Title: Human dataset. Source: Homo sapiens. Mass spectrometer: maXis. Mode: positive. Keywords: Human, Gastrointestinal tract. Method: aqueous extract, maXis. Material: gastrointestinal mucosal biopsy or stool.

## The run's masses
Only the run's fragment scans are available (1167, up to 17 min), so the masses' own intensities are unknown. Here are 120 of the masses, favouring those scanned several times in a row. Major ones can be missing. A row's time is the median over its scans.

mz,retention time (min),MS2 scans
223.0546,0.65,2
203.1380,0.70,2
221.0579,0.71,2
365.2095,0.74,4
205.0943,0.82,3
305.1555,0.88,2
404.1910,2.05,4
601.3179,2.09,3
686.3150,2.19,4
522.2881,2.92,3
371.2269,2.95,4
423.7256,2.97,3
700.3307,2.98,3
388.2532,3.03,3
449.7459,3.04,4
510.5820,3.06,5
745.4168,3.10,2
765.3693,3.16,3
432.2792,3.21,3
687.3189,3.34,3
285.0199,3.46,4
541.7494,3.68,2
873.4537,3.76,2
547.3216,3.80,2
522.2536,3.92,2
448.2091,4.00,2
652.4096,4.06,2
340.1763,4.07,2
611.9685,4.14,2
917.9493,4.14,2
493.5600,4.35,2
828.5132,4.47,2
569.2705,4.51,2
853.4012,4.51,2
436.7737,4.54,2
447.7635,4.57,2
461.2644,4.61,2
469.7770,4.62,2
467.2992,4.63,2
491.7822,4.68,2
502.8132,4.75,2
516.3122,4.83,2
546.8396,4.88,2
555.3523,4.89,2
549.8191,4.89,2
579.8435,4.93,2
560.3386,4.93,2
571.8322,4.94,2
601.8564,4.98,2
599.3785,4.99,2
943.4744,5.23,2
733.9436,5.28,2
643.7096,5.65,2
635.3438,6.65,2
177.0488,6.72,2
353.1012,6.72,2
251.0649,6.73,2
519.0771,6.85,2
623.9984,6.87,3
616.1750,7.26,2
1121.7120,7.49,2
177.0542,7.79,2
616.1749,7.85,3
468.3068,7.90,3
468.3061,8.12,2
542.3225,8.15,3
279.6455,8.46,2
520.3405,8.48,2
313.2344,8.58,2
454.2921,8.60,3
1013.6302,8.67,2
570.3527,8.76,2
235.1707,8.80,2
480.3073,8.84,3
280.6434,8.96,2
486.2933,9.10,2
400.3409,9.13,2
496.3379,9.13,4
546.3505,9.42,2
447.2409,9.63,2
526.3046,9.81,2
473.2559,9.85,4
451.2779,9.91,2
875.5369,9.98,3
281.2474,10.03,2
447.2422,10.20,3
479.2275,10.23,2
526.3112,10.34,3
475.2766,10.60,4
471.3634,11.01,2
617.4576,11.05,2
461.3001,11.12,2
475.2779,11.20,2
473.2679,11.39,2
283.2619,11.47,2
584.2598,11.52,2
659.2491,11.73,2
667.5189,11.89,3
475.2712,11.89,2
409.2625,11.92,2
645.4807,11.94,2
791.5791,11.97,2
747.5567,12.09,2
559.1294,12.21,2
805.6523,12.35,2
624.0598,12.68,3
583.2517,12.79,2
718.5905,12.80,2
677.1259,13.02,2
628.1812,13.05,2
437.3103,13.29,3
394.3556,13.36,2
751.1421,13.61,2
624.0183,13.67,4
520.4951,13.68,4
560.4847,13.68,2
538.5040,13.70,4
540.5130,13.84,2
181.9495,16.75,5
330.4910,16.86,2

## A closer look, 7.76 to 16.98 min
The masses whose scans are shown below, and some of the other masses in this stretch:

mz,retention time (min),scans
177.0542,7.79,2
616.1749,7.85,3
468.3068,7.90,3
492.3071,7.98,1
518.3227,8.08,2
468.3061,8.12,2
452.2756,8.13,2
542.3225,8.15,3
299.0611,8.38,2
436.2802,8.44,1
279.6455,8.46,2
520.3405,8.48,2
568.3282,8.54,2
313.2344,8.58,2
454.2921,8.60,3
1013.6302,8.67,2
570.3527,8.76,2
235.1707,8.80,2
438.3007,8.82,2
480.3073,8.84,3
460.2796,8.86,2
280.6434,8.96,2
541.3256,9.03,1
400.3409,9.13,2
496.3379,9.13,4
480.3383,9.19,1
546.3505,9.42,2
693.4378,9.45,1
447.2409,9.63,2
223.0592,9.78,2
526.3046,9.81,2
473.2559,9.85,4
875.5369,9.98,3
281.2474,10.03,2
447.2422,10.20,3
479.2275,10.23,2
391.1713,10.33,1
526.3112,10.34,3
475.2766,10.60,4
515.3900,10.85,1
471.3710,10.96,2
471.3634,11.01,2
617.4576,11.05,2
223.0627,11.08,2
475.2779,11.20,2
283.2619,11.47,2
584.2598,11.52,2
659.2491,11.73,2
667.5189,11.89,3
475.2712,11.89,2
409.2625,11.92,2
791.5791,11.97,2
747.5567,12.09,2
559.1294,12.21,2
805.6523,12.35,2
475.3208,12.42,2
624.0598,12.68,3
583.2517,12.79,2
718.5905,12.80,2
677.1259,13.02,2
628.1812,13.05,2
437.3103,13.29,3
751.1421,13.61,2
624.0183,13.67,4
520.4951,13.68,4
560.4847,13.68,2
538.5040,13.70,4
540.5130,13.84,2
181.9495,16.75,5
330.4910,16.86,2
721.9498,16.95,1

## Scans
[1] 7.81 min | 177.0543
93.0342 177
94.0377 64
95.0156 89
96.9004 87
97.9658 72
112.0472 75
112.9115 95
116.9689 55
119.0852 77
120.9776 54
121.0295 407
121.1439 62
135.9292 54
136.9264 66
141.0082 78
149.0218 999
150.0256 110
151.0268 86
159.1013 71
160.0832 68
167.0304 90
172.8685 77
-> The ion is C10H9O3+. This scan alone may not settle the call. Some main peaks are unassigned, so the spectrum may be mixed.

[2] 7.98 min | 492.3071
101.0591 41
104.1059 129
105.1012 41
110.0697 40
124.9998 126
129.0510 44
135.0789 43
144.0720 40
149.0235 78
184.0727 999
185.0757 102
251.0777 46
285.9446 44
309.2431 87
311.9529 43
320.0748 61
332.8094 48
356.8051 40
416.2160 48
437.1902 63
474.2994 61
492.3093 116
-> Level 3: LPC 16:2 | C24H46NO7P | [M+H]+. The chain is known only by its carbons and double bonds.
Assigned peaks: 101.0591: C5H9O2+; 104.1059: C5H14NO+; 124.9998: C2H6O4P+; 149.0235: C8H5O3+; 184.0727: C5H15NO4P+; 309.2431: C19H33O3+; 474.2994: C24H45NO6P+ loss of H2O; 492.3093: precursor

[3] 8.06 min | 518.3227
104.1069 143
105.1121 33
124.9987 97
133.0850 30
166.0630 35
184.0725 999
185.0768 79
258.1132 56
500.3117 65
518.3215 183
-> LPC 18:3, C26H48NO7P, [M+H]+; lysophosphatidylcholine by its class-specific fragments.
Assigned peaks: 104.1069: C5H14NO+; 124.9987: C2H6O4P+; 184.0725: C5H15NO4P+; 258.1132: C15H16NO3+; 500.3117: C26H47NO6P+ loss of H2O; 518.3215: precursor

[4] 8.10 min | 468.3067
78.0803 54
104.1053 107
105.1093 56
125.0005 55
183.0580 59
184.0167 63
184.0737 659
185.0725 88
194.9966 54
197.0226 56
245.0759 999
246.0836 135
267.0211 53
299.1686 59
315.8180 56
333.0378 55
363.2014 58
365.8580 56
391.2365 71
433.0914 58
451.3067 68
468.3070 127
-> The ion is C22H47NO7P+. This scan alone may not settle the call. Some main peaks are unassigned, so the spectrum may be mixed.

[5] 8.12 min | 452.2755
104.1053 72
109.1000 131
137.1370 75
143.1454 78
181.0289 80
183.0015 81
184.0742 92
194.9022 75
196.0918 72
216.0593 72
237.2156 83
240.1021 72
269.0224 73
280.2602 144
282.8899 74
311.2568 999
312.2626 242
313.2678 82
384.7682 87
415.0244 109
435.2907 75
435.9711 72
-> The ion is C21H43NO7P+. Likely class: Glycerophospholipids.
Assigned peaks: 109.1000: C8H13+; 311.2568: C19H35O3+

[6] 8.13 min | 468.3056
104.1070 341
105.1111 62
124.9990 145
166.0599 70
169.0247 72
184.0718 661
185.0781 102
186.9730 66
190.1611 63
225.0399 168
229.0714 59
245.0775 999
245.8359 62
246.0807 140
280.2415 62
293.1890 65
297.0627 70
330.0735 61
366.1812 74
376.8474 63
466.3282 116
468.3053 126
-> LPC 14:0, C22H46NO7P, [M+H]+; lysophosphatidylcholine by its class-specific fragments. The spectrum gives chain length, not branching or attachment site.
Assigned peaks: 104.1070: C5H14NO+; 124.9990: C2H6O4P+; 169.0247: C4H10O5P+; 184.0718: C5H15NO4P+; 245.0775: C7H18O7P+; 293.1890: C14H30O4P+; 468.3053: precursor

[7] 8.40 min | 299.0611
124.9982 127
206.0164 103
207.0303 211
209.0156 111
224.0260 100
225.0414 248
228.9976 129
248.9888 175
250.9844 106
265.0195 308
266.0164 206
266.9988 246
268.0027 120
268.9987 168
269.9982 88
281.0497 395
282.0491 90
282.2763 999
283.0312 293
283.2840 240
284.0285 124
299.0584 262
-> Losses from the precursor: H2O to 281.0497. No formula scored well. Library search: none.

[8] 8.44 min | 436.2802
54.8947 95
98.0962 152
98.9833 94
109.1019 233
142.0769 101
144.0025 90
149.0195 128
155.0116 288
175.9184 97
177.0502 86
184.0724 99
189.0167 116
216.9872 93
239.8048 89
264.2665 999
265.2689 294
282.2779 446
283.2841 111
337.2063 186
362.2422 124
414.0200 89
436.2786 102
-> The ion is C21H43NO6P+.
Assigned peaks: 98.0962: C6H12N+; 98.9833: H4O4P+; 109.1019: C8H13+; 184.0724: C5H15NO4P+; 264.2665: C18H34N+; 282.2779: C18H36NO+; 436.2786: precursor

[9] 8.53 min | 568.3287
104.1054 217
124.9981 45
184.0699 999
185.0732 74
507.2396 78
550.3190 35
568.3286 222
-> Best ion formula, uncertain: C28H50NNaO7P+. The selected precursor is its M+2 isotope peak.

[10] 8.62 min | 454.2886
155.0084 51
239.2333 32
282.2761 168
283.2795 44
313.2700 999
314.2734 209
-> LPE 16:0, C21H44NO7P, [M+H]+ (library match). Branching and the place of the chain on the backbone are not determined. (lysophosphatidylethanolamine)

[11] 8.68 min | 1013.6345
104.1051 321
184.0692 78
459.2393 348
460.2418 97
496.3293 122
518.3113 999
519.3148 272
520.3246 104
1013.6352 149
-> No formula scored well. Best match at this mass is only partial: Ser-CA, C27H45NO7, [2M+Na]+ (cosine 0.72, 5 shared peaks).

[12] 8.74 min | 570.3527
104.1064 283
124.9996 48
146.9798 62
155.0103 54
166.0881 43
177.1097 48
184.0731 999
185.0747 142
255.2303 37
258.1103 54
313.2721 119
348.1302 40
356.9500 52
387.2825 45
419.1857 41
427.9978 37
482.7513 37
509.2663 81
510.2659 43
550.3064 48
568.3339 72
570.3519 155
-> Tentatively the lipid LPC 22:5 (C30H52NO7P, [M+H]+).
Assigned peaks: 104.1064: C5H14NO+; 124.9996: C2H6O4P+; 155.0103: C3H8O5P+; 184.0731: C5H15NO4P+; 313.2721: C19H37O3+; 570.3519: precursor

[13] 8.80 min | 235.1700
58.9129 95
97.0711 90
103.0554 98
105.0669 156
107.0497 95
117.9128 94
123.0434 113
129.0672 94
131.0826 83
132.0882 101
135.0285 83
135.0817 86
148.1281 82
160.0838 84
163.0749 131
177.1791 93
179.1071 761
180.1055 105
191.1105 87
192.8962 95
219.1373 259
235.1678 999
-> Ion C15H23O2+, likely [M+H]+ of C15H22O2; structure open.

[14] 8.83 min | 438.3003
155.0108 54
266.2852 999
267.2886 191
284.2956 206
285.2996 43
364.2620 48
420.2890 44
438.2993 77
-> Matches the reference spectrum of LPE O-16:1: C21H44NO6P, ion [M+H]+. Class: ether lysophosphatidylethanolamine.
Assigned peaks: 155.0108: C3H8O5P+; 266.2852: C18H36N+; 284.2956: C18H38NO+; 364.2620: C18H39NO4P+ loss of C3H6O2; 420.2890: C21H43NO5P+ loss of H2O; 438.2993: precursor

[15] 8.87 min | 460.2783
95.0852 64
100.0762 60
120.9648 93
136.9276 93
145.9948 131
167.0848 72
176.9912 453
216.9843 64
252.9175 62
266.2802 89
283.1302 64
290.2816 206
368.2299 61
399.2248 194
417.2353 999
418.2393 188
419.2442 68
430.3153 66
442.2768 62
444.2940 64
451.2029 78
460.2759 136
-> Appears at about the same time as scan 14, and together they fit one molecule, C21H44NO6P, as [M+H]+ there and [M+Na]+ here. That would make the ion C21H44NNaO6P+.
Assigned peaks: 95.0852: C7H11+; 100.0762: C5H10NO+; 167.0848: C13H11+; 176.9912: C3H7NaO5P+; 283.1302: C11H24O6P+; 290.2816: C18H37NNa+; 368.2299: C18H36NNaO3P+ loss of C3H8O3; 399.2248: C19H37NaO5P+ loss of C2H7NO; 417.2353: C19H39NaO6P+ loss of C2H5N; 460.2759: precursor

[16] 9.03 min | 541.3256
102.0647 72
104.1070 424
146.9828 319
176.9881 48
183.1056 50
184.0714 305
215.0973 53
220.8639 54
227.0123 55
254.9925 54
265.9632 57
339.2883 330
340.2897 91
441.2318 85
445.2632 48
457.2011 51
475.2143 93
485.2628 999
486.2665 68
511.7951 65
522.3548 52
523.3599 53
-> Losses from the precursor: C4H8 to 485.2628. Low-mass fragments fit 104.1070 C5H14NO+. No formula scored well. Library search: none.

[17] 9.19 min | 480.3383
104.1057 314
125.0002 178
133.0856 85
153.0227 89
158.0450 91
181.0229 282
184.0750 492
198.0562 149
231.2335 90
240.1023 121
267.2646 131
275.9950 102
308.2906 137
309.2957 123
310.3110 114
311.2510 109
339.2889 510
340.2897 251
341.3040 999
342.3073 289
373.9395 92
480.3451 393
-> Low-mass fragments fit 104.1057 C5H14NO+. No formula scored well. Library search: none.

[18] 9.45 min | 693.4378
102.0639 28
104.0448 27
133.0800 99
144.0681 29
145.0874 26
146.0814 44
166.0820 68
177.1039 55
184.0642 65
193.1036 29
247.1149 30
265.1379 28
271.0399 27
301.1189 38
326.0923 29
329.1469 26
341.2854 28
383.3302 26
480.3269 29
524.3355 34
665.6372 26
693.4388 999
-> Low-mass fragments fit 146.0814 C6H12NO3+. No formula scored well. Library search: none.

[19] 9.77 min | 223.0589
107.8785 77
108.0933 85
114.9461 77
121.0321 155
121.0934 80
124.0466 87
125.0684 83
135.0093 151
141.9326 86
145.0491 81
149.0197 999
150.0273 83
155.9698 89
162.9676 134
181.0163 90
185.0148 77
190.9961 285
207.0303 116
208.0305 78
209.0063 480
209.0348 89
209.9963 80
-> Best ion formula, uncertain: C11H11O5+. This scan alone may not settle the call. Some main peaks are unassigned, so the spectrum may be mixed.

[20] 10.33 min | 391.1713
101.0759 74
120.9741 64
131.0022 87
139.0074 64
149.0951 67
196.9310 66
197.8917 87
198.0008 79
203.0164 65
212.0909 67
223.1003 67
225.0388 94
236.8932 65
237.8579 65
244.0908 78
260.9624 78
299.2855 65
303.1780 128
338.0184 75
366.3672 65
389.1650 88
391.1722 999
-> Best ion formula, uncertain: C19H28NaO7+.

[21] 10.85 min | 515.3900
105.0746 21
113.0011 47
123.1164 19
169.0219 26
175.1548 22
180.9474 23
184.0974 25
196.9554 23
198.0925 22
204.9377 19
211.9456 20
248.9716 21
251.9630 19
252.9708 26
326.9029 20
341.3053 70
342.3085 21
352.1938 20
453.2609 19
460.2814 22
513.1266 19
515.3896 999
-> Low-mass fragments fit 123.1164 C9H15+. No formula scored well. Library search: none.

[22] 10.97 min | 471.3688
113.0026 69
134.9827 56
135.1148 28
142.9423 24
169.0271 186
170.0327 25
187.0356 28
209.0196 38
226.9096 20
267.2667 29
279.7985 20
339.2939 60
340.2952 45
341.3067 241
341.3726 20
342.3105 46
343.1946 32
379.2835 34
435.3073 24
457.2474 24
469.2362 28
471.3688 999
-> Best ion formula, uncertain: C27H51O6+.

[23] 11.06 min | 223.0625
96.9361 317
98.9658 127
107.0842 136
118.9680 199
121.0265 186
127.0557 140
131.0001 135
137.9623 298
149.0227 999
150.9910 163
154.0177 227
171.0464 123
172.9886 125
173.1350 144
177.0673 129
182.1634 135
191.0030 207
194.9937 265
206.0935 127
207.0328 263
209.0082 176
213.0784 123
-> No formula scored well. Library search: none.

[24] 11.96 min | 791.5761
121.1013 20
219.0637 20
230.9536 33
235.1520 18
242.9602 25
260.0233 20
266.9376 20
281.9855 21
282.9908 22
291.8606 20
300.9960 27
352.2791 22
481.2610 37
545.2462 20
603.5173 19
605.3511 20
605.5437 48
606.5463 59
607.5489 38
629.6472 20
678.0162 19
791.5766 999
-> Best ion formula, uncertain: C46H81NO7P+. The selected precursor is its M+1 isotope peak.

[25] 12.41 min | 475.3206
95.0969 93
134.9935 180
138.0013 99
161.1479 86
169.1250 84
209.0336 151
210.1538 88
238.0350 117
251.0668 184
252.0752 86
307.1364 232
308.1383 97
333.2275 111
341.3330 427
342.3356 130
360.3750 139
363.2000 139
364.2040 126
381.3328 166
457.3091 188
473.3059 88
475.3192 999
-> Losses from the precursor: H2O to 457.3091. No formula scored well. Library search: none.

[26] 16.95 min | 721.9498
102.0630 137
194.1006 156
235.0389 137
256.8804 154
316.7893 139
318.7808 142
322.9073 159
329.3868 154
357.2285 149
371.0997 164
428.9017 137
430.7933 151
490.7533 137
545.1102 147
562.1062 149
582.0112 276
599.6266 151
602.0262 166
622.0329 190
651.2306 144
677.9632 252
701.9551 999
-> Losses from the precursor: CO2 to 677.9632. No formula scored well. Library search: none.

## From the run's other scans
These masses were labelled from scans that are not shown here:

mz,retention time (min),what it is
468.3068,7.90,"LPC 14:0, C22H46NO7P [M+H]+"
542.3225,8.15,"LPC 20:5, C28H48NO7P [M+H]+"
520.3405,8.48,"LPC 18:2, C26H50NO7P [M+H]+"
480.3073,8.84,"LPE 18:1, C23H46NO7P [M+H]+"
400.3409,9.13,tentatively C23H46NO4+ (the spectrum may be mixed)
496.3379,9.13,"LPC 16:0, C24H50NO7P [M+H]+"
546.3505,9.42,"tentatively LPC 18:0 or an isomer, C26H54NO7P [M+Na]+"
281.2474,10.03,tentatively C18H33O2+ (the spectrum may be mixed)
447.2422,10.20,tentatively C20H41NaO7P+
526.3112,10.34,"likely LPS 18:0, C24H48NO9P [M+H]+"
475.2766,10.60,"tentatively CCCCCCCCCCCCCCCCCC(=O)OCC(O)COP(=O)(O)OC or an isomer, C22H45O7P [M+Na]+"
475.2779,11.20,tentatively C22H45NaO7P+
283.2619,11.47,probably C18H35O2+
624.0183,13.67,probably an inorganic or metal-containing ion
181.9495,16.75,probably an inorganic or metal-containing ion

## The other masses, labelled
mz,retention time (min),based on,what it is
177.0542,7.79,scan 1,probably C10H9O3+ (the spectrum may be mixed)
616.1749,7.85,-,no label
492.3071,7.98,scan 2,"LPC 16:2, C24H46NO7P [M+H]+"
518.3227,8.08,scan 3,"LPC 18:3, C26H48NO7P [M+H]+"
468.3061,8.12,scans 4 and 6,"LPC 14:0, C22H46NO7P [M+H]+"
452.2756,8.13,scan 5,C21H43NO7P+
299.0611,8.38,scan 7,no label
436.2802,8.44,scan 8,C21H43NO6P+
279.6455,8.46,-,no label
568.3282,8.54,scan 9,perhaps an isotope peak of C28H50NNaO7P+
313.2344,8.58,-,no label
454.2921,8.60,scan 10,"putatively LPE 16:0, C21H44NO7P [M+H]+"
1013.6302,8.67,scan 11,no label
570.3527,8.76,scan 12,"tentatively LPC 22:5, C30H52NO7P [M+H]+"
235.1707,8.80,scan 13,probably C15H22O2 [M+H]+
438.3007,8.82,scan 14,"putatively LPE O-16:1, C21H44NO6P [M+H]+"
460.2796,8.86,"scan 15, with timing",probably [M+Na]+ of the molecule that gives 438.3007 (putatively LPE O-16:1)
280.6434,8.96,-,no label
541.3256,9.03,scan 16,no label
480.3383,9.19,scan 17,no label
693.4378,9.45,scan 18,no label
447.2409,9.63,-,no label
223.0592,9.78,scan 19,tentatively C11H11O5+ (the spectrum may be mixed)
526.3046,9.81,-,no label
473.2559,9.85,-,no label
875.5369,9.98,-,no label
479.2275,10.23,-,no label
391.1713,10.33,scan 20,tentatively C19H28NaO7+
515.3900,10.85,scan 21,no label
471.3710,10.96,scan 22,tentatively C27H51O6+
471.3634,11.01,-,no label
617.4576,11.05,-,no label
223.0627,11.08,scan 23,no label
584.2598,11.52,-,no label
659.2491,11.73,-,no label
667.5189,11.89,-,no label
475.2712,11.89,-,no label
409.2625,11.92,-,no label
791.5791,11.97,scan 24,perhaps an isotope peak of C46H81NO7P+
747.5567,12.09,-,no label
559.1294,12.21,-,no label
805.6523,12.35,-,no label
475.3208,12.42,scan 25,no label
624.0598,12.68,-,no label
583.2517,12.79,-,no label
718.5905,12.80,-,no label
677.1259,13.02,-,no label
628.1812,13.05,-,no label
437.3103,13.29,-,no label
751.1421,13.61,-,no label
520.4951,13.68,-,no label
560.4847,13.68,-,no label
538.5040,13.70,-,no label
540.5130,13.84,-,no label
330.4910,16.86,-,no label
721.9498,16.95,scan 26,no label

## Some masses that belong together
- At 8.82 min, 2 masses probably come from one molecule, putatively LPE O-16:1 (C21H44NO6P): 438.3007 [M+H]+ and 460.2796 [M+Na]+.